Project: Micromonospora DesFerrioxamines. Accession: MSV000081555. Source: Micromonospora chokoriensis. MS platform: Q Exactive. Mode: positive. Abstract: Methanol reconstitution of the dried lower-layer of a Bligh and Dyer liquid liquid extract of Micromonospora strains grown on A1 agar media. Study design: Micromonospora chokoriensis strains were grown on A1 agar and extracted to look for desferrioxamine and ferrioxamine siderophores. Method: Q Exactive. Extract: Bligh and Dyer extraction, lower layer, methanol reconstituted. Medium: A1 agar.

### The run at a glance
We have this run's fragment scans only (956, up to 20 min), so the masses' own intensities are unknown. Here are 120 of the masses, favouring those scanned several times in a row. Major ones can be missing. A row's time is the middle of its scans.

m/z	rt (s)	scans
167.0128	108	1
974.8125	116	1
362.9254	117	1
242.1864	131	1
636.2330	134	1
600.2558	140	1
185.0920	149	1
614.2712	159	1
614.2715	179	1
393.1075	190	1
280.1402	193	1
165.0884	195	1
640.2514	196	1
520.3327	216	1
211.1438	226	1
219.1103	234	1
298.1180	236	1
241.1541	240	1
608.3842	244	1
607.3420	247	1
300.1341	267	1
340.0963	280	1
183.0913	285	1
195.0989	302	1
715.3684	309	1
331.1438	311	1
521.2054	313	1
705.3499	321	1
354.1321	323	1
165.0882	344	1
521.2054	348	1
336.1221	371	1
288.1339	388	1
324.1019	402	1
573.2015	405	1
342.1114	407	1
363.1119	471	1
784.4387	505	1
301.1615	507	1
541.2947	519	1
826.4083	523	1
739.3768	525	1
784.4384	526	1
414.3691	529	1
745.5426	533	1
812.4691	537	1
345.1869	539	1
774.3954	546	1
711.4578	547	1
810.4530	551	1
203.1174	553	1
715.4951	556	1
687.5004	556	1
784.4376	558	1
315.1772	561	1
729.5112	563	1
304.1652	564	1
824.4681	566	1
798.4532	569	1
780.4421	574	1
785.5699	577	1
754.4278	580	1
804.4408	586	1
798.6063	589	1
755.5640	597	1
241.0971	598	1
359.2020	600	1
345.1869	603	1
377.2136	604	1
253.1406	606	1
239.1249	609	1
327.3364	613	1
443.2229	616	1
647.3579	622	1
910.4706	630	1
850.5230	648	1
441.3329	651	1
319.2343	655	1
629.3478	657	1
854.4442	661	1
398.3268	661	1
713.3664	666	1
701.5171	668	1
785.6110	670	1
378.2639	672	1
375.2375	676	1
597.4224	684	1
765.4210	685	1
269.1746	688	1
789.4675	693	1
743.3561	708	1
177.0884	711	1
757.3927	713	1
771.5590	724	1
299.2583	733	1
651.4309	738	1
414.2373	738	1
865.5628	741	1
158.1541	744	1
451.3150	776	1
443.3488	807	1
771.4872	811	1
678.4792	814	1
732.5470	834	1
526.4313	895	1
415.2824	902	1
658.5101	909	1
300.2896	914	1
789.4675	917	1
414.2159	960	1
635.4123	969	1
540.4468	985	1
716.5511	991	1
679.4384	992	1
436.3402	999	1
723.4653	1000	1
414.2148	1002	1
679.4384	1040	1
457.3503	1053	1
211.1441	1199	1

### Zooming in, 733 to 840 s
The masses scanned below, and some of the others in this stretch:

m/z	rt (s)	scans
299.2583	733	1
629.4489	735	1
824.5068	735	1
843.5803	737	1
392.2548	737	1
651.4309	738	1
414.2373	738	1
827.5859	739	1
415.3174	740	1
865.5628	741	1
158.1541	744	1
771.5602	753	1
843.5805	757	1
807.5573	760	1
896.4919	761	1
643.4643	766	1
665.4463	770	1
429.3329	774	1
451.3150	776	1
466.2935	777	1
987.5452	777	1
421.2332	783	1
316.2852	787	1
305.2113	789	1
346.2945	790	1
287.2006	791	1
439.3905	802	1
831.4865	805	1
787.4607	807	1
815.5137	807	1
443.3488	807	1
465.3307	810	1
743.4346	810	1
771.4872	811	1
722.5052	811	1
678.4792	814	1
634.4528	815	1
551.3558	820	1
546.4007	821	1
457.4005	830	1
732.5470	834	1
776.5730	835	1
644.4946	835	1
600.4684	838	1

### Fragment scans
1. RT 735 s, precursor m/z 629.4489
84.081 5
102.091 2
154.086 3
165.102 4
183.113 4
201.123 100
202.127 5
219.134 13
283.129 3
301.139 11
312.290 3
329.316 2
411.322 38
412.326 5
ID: Likely formula C32H60N4O8 ([M+H]+, ion C32H61N4O8+).
Possible structures for C32H60N4O8 [M+H]+ (probability): CC(C)CCCCCCCCCCC(=O)N(O)CCCCCNC(=O)CCC(=O)N(O)CCCCCNC(=O)CCC(=O)O (0.14); CCCCCCCCCCCCCC(=O)N(O)CCCCCNC(=O)CCC(=O)N(O)CCCCCNC(=O)CCC(=O)O (in silico) (0.05); other (0.81)
Peak assignments: 84.081 = C5H10N+; 165.102 = C9H13N2O+; 201.123 = C9H17N2O3+; 219.134 = C9H19N2O4+; 301.139 = C13H21N2O6+; 411.322 = C23H43N2O4+

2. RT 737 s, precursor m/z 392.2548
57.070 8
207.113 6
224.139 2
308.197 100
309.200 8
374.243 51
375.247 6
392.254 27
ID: Likely formula C21H33N3O4 ([M+H]+, ion C21H34N3O4+).
Possible structures for C21H33N3O4 [M+H]+ (probability): CC(C)(C)C(=O)Nc1cc(NC(=O)C(C)(C)C)c(O)c(NC(=O)C(C)(C)C)c1 (in silico) (0.19); other (0.81)
Peak assignments: 57.070 = C4H9+; 207.113 = C11H15N2O2+ (C10H19NO2 lost); 308.197 = C16H26N3O3+ (C5H8O lost); 374.243 = C21H32N3O3+ (H2O lost); 392.254 = C21H34N3O4+ (precursor)

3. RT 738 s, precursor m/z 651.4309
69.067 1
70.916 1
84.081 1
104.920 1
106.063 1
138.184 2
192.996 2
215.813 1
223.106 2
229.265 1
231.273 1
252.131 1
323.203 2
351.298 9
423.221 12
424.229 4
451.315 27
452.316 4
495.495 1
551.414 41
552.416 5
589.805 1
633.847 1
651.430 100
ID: Elutes with scan 1, and the two masses fit one molecule, C32H60N4O8, as [M+H]+ there and [M+Na]+ here. The ion is then C32H60N4NaO8+.
Possible structures for C32H60N4O8 [M+Na]+ (probability): CC(C)CCCCCCCCCCC(=O)N(O)CCCCCNC(=O)CCC(=O)N(O)CCCCCNC(=O)CCC(=O)O (0.22); CCCCCCCCCCCCCC(=O)N(O)CCCCCNC(=O)CCC(=O)N(O)CCCCCNC(=O)CCC(=O)O (in silico) (0.05); other (0.73)
Peak assignments: 223.106 = C9H16N2NaO3+; 351.298 = C19H40N2NaO2+; 423.221 = C18H32N4NaO6+; 451.315 = C23H44N2NaO5+; 551.414 = C28H56N4NaO5+ (C4H4O3 lost); 651.430 = C32H60N4NaO8+ (precursor)

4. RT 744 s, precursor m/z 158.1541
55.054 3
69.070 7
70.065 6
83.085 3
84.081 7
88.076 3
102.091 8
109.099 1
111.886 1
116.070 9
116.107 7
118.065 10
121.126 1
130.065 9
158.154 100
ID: Likely formula C9H19NO ([M+H]+, ion C9H20NO+).
Possible structures for C9H19NO [M+H]+ (probability): 1-Hydroxy-2,2,6,6-tetramethylpiperidine, CC1(C)CCCC(C)(C)N1O (0.09); N-nonan-3-ylidenehydroxylamine, CCCCCCC(CC)=NO (0.03); other (0.88)
Peak assignments: 55.054 = C4H7+ (C5H13NO lost); 69.070 = C5H9+ (C4H11NO lost); 70.065 = C4H8N+ (C5H12O lost); 83.085 = C6H11+ (C3H9NO lost); 84.081 = C5H10N+ (C4H10O lost); 88.076 = C4H10NO+ (C5H10 lost); 102.091 = C5H12NO+ (C4H8 lost); 116.107 = C6H14NO+ (C3H6 lost); 158.154 = C9H20NO+ (precursor)

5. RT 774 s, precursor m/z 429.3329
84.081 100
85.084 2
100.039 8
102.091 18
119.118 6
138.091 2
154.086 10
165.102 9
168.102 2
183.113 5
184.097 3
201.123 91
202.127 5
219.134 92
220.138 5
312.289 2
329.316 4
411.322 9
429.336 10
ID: C23H45N2O5+ fits the precursor's mass; [M+H]+ of C23H44N2O5. Structure not assigned.
Peak assignments: 84.081 = C5H10N+; 100.039 = C4H6NO2+; 102.091 = C5H12NO+; 119.118 = C5H15N2O+; 154.086 = C8H12NO2+; 165.102 = C9H13N2O+; 183.113 = C9H15N2O2+; 201.123 = C9H17N2O3+; 219.134 = C9H19N2O4+; 411.322 = C23H43N2O4+ (H2O lost); 429.336 = C23H45N2O5+ (precursor)

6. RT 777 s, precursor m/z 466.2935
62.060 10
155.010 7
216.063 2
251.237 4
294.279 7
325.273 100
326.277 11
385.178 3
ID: Fragments are those of a lysophosphatidylethanolamine. Mass fits LPE 17:1, C22H44NO7P, as [M+H]+.
Peak assignments: 62.060 = C2H8NO+; 155.010 = C3H8O5P+; 251.237 = C17H31O+; 294.279 = C19H36NO+ (C3H9O6P lost); 325.273 = C20H37O3+ (C2H8NO4P lost)

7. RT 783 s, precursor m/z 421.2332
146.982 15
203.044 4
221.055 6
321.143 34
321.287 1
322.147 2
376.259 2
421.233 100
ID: Likely formula C18H39O7P ([M+Na]+, ion C18H39NaO7P+). Class: Organic phosphoric acids and derivatives.
Possible structures for C18H39O7P [M+Na]+ (probability): Tri(butoxyethyl)phosphate, CCCCOCCOP(=O)(OCCOCCCC)OCCOCCCC (0.10); other (0.90)
Peak assignments: 146.982 = C2H5NaO4P+; 203.044 = C6H13NaO4P+; 221.055 = C6H15NaO5P+; 321.143 = C12H27NaO6P+ (C6H12O lost); 421.233 = C18H39NaO7P+ (precursor)

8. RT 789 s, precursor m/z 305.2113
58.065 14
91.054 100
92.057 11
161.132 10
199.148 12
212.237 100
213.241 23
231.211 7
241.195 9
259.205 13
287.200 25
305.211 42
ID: Likely formula C19H28O3 ([M+H]+, ion C19H29O3+).

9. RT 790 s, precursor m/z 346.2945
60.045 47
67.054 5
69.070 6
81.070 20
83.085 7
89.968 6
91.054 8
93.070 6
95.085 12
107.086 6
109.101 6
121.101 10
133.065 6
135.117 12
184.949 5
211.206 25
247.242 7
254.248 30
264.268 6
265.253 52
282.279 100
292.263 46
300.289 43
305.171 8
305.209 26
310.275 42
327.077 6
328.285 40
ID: Likely formula C19H39NO4 ([M+H]+, ion C19H40NO4+).
Possible structures for C19H39NO4 [M+H]+ (probability): N-[(2S,3S,4R)-1,3,4-trihydroxyoctadecan-2-yl]formamide, CCCCCCCCCCCCCCC(O)C(O)C(CO)NC=O (0.10); other (0.90)
Peak assignments: 60.045 = C2H6NO+; 67.054 = C5H7+; 69.070 = C5H9+; 81.070 = C6H9+; 83.085 = C6H11+; 91.054 = C7H7+; 93.070 = C7H9+; 95.085 = C7H11+; 107.086 = C8H11+; 109.101 = C8H13+; 121.101 = C9H13+; 133.065 = C9H9O+; 135.117 = C10H15+; 211.206 = C14H27O+ (C5H13NO3 lost); 247.242 = C18H31+; 254.248 = C16H32NO+ (C3H8O3 lost); 264.268 = C18H34N+; 265.253 = C18H33O+; 282.279 = C18H36NO+ (CH2O2 + H2O lost); 292.263 = C19H34NO+ (3 H2O lost); 300.289 = C18H38NO2+ (CH2O2 lost); 310.275 = C19H36NO2+ (2 H2O lost); 328.285 = C19H38NO3+ (H2O lost)

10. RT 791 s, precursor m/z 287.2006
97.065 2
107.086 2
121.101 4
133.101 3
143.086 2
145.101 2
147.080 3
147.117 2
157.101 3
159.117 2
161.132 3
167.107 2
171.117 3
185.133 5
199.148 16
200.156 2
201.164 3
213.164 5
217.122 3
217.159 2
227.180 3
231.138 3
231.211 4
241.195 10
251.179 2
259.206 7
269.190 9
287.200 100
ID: Ion formula C19H27O2+; adduct and structure open.
Peak assignments: 97.065 = C6H9O+ (C13H18O lost); 107.086 = C8H11+ (C11H16O2 lost); 121.101 = C9H13+ (C10H14O2 lost); 133.101 = C10H13+ (C9H14O2 lost); 143.086 = C11H11+ (C8H16O2 lost); 145.101 = C11H13+ (C8H14O2 lost); 147.080 = C10H11O+ (C9H16O lost); 147.117 = C11H15+ (C8H12O2 lost); 157.101 = C12H13+ (C7H14O2 lost); 159.117 = C12H15+ (C7H12O2 lost); 161.132 = C12H17+ (C7H10O2 lost); 167.107 = C10H15O2+ (C9H12 lost); 171.117 = C13H15+ (C6H12O2 lost); 185.133 = C14H17+ (C5H10O2 lost); 199.148 = C15H19+ (C4H8O2 lost); 200.156 = C15H20+•; 201.164 = C15H21+ (C4H6O2 lost); 213.164 = C16H21+ (C3H6O2 lost); 217.122 = C14H17O2+ (C5H10 lost); 217.159 = C15H21O+ (C4H6O lost); 227.180 = C17H23+ (C2H4O2 lost); 231.138 = C15H19O2+ (C4H8 lost); 231.211 = C17H27+ (C2O2 lost); 241.195 = C18H25+ (CH2O2 lost); 251.179 = C19H23+ (2 H2O lost); 259.206 = C18H27O+ (CO lost); 269.190 = C19H25O+ (H2O lost); 287.200 = C19H27O2+ (precursor)

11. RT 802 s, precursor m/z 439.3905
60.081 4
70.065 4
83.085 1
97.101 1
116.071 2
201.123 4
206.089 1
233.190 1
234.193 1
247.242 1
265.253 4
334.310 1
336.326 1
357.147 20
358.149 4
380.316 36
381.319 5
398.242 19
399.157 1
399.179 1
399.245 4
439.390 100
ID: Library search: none. No confident formula. Fragments with one fitting formula: 116.071 C5H10NO2+, 70.065 C4H8N+, 60.081 C3H10N+.

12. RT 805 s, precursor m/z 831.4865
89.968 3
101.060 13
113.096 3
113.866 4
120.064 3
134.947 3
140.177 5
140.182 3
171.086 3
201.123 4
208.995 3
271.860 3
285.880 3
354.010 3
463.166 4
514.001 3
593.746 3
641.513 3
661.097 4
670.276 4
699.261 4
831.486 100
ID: Tentative composition C41H76KO14+. Another ion of the same compound would help confirm this.

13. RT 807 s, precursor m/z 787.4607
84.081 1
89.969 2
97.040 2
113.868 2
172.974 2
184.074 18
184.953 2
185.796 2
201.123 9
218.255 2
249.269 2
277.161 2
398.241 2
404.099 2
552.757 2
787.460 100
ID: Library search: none. No confident formula. Fragments with one fitting formula: 97.040 C4H5N2O+, 84.081 C5H10N+.

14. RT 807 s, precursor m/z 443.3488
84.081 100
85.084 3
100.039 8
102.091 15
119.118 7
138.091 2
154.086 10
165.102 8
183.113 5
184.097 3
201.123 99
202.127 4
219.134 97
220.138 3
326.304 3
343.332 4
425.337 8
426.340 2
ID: Likely formula C24H46N2O5 ([M+H]+, ion C24H47N2O5+).
Peak assignments: 84.081 = C5H10N+; 100.039 = C4H6NO2+; 102.091 = C5H12NO+; 119.118 = C5H15N2O+; 154.086 = C8H12NO2+; 165.102 = C9H13N2O+; 183.113 = C9H15N2O2+; 201.123 = C9H17N2O3+; 219.134 = C9H19N2O4+; 343.332 = C20H43N2O2+ (C4H4O3 lost); 425.337 = C24H45N2O4+ (H2O lost)

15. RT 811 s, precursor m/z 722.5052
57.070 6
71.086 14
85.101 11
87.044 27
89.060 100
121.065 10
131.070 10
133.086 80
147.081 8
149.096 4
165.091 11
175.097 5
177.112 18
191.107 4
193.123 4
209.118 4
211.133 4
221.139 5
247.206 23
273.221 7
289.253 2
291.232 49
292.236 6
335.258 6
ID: [M+NH4]+ of C37H68O12; a weak lead is CCCCCCCCCc1ccc(OCCOCCOCCOCCOCCOCCOCCOCCOCCOCCOCCO)cc1 or something close to it. Class: Phenol ethers.
Possible structures for C37H68O12 [M+NH4]+ (probability): CCCCCCCCCc1ccc(OCCOCCOCCOCCOCCOCCOCCOCCOCCOCCOCCO)cc1 (0.37); CCCCCCC(C)(C)c1ccc(OCCOCCOCCOCCOCCOCCOCCOCCOCCOCCOCCO)cc1 (0.11); CCC(C)CCC(CC)c1ccc(OCCOCCOCCOCCOCCOCCOCCOCCOCCOCCOCCO)cc1 (0.06); other (0.46)
Peak assignments: 57.070 = C4H9+; 71.086 = C5H11+; 85.101 = C6H13+; 87.044 = C4H7O2+; 89.060 = C4H9O2+; 121.065 = C8H9O+; 131.070 = C6H11O3+; 133.086 = C6H13O3+; 147.081 = C10H11O+; 165.091 = C10H13O2+; 175.097 = C8H15O4+; 177.112 = C8H17O4+; 191.107 = C12H15O2+; 193.123 = C12H17O2+; 221.139 = C10H21O5+; 247.206 = C17H27O+; 273.221 = C19H29O+; 291.232 = C19H31O2+; 335.258 = C21H35O3+

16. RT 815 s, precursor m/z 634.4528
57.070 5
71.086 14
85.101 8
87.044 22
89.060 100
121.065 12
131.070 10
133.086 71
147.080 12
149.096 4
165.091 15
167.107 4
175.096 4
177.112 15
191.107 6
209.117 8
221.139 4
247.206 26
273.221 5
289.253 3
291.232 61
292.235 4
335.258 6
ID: [M+NH4]+ of Nonoxynol-9 (C33H60O10); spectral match. CCCCCCCCCc1ccc(OCCOCCOCCOCCOCCOCCOCCOCCOCCO)cc1.
Peak assignments: 57.070 = C4H9+ (*CCCC); 71.086 = C5H11+ (*CCCCC); 85.101 = C6H13+ (*CCCCCC); 87.044 = C4H7O2+; 89.060 = C4H9O2+ (*CCOCCO); 121.065 = C8H9O+; 131.070 = C6H11O3+; 133.086 = C6H13O3+ (*CCOCCOCCO); 147.080 = C10H11O+; 149.096 = C10H13O+; 165.091 = C10H13O2+; 175.096 = C8H15O4+; 177.112 = C8H17O4+ (*CCOCCOCCOCCO); 191.107 = C12H15O2+; 209.117 = C12H17O3+; 221.139 = C10H21O5+ (*CCOCCOCCOCCOCCO); 247.206 = C17H27O+ (*CCOc1ccc(CCCCCCCCC)cc1); 273.221 = C19H29O+; 291.232 = C19H31O2+ (*CCOCCOc1ccc(CCCCCCCCC)cc1); 335.258 = C21H35O3+ (*CCOCCOCCOc1ccc(CCCCCCCCC)cc1)

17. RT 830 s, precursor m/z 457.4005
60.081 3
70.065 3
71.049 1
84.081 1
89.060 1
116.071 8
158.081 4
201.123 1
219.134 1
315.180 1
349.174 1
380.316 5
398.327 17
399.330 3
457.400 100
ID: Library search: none. Formula candidates: C26H53N2O4+ 0.52. If right, neutral C26H52N2O4, [M+H]+. Assuming C26H53N2O4+: peaks explained: 398.327 C23H44NO4+, 380.316 C23H42NO3+, 219.134 C9H19N2O4+, 201.123 C9H17N2O3+, 158.081 C7H12NO3+, 116.071 C5H10NO2+, 84.081 C5H10N+, 70.065 C4H8N+, 60.081 C3H10N+. Losses from the precursor: C3H9N to 398.327.

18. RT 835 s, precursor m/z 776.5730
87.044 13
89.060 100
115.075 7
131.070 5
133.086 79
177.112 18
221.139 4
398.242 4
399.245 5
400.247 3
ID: Tentative composition C38H82NO14+.
Possible structures for C38H78O14 [M+NH4]+ (probability): CCCCCCCCCCCCOCCOCCOCCOCCOCCOCCOCCOCCOCCOCCOCCOCCOCCO (0.42); other (0.58)
Peak assignments: 87.044 = C4H7O2+; 89.060 = C4H9O2+; 115.075 = C6H11O2+; 131.070 = C6H11O3+; 133.086 = C6H13O3+; 177.112 = C8H17O4+

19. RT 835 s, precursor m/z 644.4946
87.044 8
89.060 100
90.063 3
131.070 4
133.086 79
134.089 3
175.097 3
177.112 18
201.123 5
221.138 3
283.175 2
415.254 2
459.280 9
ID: Likely formula C32H66O11 ([M+NH4]+, ion C32H70NO11+). Class: Organooxygen compounds.
Possible structures for C32H66O11 [M+NH4]+ (probability): CCCCCCCCCCCCOCCOCCOCCOCCOCCOCCOCCOCCOCCOCCO (0.37); CC(C)CC(C)CC(CC(C)C)OCCOCCOCCOCCOCCOCCOCCOCCOCCOCCO (0.06); CCCCCCCCCCC(C)OCCOCCOCCOCCOCCOCCOCCOCCOCCOCCO (in silico) (0.04); other (0.53)
Peak assignments: 87.044 = C4H7O2+; 89.060 = C4H9O2+; 133.086 = C6H13O3+; 177.112 = C8H17O4+; 459.280 = C20H43O11+ (C12H27N lost)

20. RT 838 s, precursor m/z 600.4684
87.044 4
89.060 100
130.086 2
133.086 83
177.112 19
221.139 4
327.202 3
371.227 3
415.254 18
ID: Likely Polidocanol, CCCCCCCCCCCCOCCOCCOCCOCCOCCOCCOCCOCCOCCO or a close isomer (C30H62O10, [M+NH4]+). Class: Organooxygen compounds.
Peak assignments: 87.044 = C4H7O2+; 89.060 = C4H9O2+; 133.086 = C6H13O3+; 177.112 = C8H17O4+; 221.139 = C10H21O5+; 415.254 = C18H39O10+ (C12H27N lost)

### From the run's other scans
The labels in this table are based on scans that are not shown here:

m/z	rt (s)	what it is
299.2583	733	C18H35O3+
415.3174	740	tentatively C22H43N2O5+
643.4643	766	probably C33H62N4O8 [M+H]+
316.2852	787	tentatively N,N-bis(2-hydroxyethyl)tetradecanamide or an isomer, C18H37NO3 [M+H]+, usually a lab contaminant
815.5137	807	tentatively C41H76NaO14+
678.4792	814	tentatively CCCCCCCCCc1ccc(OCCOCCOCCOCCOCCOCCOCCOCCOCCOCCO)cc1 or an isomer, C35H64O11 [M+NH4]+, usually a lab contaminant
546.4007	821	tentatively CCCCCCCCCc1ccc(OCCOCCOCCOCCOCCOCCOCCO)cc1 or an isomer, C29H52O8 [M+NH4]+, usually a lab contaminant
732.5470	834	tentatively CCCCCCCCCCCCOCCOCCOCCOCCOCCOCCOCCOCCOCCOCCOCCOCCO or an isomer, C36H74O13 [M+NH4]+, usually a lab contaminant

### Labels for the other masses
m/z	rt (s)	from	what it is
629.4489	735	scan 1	probably C32H60N4O8 [M+H]+
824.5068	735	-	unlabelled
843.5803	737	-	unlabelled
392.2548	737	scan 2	probably C21H33N3O4 [M+H]+
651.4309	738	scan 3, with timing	probably [M+Na]+ of the molecule that gives 629.4489 (C32H60N4O8)
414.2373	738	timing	probably [M+Na]+ of the molecule that gives 392.2548 (C21H33N3O4)
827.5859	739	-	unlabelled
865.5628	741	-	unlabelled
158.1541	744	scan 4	probably C9H19NO [M+H]+
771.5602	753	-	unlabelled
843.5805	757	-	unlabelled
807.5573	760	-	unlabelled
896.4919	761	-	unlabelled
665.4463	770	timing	probably [M+Na]+ of the molecule that gives 643.4643 (C33H62N4O8)
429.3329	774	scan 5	probably C23H44N2O5 [M+H]+
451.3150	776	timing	probably [M+Na]+ of the molecule that gives 429.3329 (C23H44N2O5)
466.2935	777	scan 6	LPE 17:1, C22H44NO7P [M+H]+
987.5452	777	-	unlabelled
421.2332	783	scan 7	probably C18H39O7P [M+Na]+
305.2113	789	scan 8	probably C19H28O3 [M+H]+
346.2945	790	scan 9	probably C19H39NO4 [M+H]+
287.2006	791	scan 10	C19H27O2+
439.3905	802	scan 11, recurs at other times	unlabelled (perhaps background, or a peak's tail)
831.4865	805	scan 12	tentatively C41H76KO14+
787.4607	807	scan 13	unlabelled
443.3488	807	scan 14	probably C24H46N2O5 [M+H]+
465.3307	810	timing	probably [M+Na]+ of the molecule that gives 443.3488 (C24H46N2O5)
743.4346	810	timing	probably [M+K]+ of the molecule that gives 722.5052 (C37H68O12), usually a lab contaminant
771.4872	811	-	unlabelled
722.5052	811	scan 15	tentatively CCCCCCCCCc1ccc(OCCOCCOCCOCCOCCOCCOCCOCCOCCOCCOCCO)cc1 or an isomer, C37H68O12 [M+NH4]+, usually a lab contaminant
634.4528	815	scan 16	putatively Nonoxynol-9, C33H60O10 [M+NH4]+, usually a lab contaminant
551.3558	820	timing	probably [M+Na]+ of the molecule that gives 546.4007 (tentatively CCCCCCCCCc1ccc(OCCOCCOCCOCCOCCOCCOCCO)cc1 or an isomer), usually a lab contaminant
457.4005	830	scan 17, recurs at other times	unlabelled (perhaps background, or a peak's tail)
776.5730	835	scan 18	tentatively C38H82NO14+, in a PEG-type series, so probably a contaminant
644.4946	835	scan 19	probably C32H66O11 [M+NH4]+, in a PEG-type series, so probably a contaminant
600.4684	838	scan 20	likely Polidocanol or an isomer, C30H62O10 [M+NH4]+, usually a lab contaminant

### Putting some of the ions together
- At 735 s, 2 masses probably come from one molecule, C32H60N4O8: 629.4489 [M+H]+ and 651.4309 [M+Na]+.
- At 737 s, 2 masses probably come from one molecule, C21H33N3O4: 392.2548 [M+H]+ and 414.2373 [M+Na]+.
- At 766 s, 2 masses probably come from one molecule, C33H62N4O8: 643.4643 [M+H]+ and 665.4463 [M+Na]+.
- At 774 s, 2 masses probably come from one molecule, C23H44N2O5: 429.3329 [M+H]+ and 451.3150 [M+Na]+.
- At 807 s, 2 masses probably come from one molecule, C24H46N2O5: 443.3488 [M+H]+ and 465.3307 [M+Na]+.
- At 811 s, 2 masses probably come from one molecule, tentatively CCCCCCCCCc1ccc(OCCOCCOCCOCCOCCOCCOCCOCCOCCOCCOCCO)cc1 or an isomer (C37H68O12), usually a lab contaminant: 722.5052 [M+NH4]+ and 743.4346 [M+K]+.
- At 821 s, 2 masses probably come from one molecule, tentatively CCCCCCCCCc1ccc(OCCOCCOCCOCCOCCOCCOCCO)cc1 or an isomer (C29H52O8), usually a lab contaminant: 546.4007 [M+NH4]+ and 551.3558 [M+Na]+.